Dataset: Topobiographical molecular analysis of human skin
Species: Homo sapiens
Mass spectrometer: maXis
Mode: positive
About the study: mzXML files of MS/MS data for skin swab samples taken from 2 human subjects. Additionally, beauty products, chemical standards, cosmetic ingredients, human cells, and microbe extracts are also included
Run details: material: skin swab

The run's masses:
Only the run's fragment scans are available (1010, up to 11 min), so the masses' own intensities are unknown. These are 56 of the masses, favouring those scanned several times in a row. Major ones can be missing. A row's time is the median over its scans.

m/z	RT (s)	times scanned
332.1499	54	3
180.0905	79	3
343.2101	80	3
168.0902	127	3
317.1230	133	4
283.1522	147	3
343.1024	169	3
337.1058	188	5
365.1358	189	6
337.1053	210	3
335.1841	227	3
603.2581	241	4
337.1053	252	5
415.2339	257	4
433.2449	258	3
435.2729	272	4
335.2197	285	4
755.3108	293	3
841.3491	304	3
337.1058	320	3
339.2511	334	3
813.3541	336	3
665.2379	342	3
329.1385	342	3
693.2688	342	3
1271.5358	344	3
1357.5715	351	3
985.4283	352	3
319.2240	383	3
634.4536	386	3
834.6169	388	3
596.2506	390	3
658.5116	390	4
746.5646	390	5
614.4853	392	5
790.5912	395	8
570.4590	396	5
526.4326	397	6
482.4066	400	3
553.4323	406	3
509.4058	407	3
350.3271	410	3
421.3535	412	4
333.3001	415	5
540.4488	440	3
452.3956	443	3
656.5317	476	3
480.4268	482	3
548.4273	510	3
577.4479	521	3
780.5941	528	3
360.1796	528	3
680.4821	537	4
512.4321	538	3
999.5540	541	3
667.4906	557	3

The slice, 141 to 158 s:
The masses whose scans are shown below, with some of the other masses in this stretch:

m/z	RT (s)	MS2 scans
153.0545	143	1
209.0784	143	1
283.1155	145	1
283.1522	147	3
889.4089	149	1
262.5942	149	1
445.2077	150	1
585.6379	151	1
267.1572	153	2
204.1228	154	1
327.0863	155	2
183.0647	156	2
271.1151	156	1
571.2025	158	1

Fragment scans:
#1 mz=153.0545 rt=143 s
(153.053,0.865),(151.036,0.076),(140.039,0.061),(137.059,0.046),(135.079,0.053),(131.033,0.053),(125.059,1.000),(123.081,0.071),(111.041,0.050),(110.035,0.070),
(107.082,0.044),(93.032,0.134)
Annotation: Likely formula C8H8O3 ([M+H]+, ion C8H9O3+).
Annotated peaks: m/z 93.032 C6H5O+ loss of C2H4O2 | m/z 125.059 C7H9O2+ loss of CO | m/z 153.053 C8H9O3+ precursor
Ranked candidates for C8H8O3 [M+H]+: Vanillin, COc1cc(C=O)ccc1O 10% | 3-methoxy-6-oxocyclohexa-2,4-diene-1-carbaldehyde, COC1=CC(C=O)C(=O)C=C1 8% | 2-oxo-8-oxabicyclo[3.2.1]oct-3-ene-6-carbaldehyde, O=CC1CC2OC1C=CC2=O 7% | 6-ethenyl-4-methoxypyran-2-one, C=Cc1cc(OC)cc(=O)o1 4% | not listed 71%

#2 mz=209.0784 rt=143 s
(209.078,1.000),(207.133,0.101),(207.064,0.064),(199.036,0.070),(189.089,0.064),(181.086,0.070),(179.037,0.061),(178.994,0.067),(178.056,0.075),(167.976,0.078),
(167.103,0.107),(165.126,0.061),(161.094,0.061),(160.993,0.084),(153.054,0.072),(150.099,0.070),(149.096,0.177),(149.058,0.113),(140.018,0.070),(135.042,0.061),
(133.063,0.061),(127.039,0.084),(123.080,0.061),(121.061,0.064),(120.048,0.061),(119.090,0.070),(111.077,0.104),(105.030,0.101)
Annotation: Tentative composition C11H13O4+. A better scan would help confirm this.

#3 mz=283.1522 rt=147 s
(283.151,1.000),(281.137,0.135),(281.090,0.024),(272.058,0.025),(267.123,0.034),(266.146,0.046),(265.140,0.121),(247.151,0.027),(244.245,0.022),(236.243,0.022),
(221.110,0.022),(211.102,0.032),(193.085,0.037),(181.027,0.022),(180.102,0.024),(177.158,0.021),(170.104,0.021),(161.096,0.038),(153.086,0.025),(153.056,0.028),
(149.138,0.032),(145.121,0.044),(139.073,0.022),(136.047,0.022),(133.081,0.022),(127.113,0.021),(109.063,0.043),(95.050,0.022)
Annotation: Tentative composition C15H23O5+. A better scan would help confirm this.

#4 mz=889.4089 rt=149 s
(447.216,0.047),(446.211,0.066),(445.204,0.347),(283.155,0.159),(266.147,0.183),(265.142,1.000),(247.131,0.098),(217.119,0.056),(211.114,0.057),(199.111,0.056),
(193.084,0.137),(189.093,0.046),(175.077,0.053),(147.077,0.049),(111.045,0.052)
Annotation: Tentative composition C42H65O20+.
Annotated peaks: m/z 193.084 C11H13O3+ | m/z 199.111 C14H15O+ | m/z 217.119 C14H17O2+ | m/z 247.131 C15H19O3+ | m/z 265.142 C15H21O4+ | m/z 283.155 C15H23O5+ | m/z 445.204 C21H33O10+

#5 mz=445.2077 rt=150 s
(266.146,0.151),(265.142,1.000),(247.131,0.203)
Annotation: Likely dihydrophaseic acid 4-O-glucoside, CC(C=CC1(O)C2(C)COC1(C)CC(OC1OC(CO)C(O)C(O)C1O)C2)=CC(=O)O or a close isomer (C21H32O10, [M+H]+). Class: Prenol lipids.
Annotated peaks: m/z 247.131 C15H19O3+ | m/z 265.142 C15H21O4+

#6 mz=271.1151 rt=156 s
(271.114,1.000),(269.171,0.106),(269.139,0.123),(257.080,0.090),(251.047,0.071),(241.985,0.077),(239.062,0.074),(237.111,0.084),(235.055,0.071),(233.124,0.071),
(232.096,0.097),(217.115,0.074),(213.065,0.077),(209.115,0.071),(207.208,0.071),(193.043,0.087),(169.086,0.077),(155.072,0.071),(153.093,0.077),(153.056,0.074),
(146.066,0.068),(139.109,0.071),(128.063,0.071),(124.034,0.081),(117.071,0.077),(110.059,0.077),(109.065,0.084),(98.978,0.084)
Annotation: The ion is C11H20NaO6+. This ion alone may not settle the call.

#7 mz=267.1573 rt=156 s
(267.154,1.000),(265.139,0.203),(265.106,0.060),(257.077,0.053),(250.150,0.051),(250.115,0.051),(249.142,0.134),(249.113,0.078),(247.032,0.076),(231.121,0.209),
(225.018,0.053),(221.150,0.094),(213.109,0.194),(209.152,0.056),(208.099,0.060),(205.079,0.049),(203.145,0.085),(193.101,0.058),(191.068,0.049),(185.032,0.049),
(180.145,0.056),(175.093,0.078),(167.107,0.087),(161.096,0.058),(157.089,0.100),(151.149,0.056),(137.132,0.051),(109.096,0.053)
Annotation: Tentative composition C15H23O4+. A better scan would help confirm this.

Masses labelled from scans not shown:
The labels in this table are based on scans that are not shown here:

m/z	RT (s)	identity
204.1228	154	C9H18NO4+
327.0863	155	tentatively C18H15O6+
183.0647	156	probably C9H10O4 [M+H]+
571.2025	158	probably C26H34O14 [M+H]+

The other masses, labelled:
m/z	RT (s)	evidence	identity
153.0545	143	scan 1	probably C8H8O3 [M+H]+
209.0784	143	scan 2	tentatively C11H13O4+
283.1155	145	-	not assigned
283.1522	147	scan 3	tentatively C15H23O5+
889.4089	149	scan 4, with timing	probably [2M+H]+ of the molecule that gives 445.2077 (likely dihydrophaseic acid 4-O-glucoside or an isomer)
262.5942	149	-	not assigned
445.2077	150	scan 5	likely dihydrophaseic acid 4-O-glucoside or an isomer, C21H32O10 [M+H]+
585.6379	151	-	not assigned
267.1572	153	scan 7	tentatively C15H23O4+
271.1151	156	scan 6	probably C11H20NaO6+

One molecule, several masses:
- At 150 s, 2 masses probably come from one molecule, likely dihydrophaseic acid 4-O-glucoside or an isomer (C21H32O10): 445.2077 [M+H]+ and 889.4089 [2M+H]+.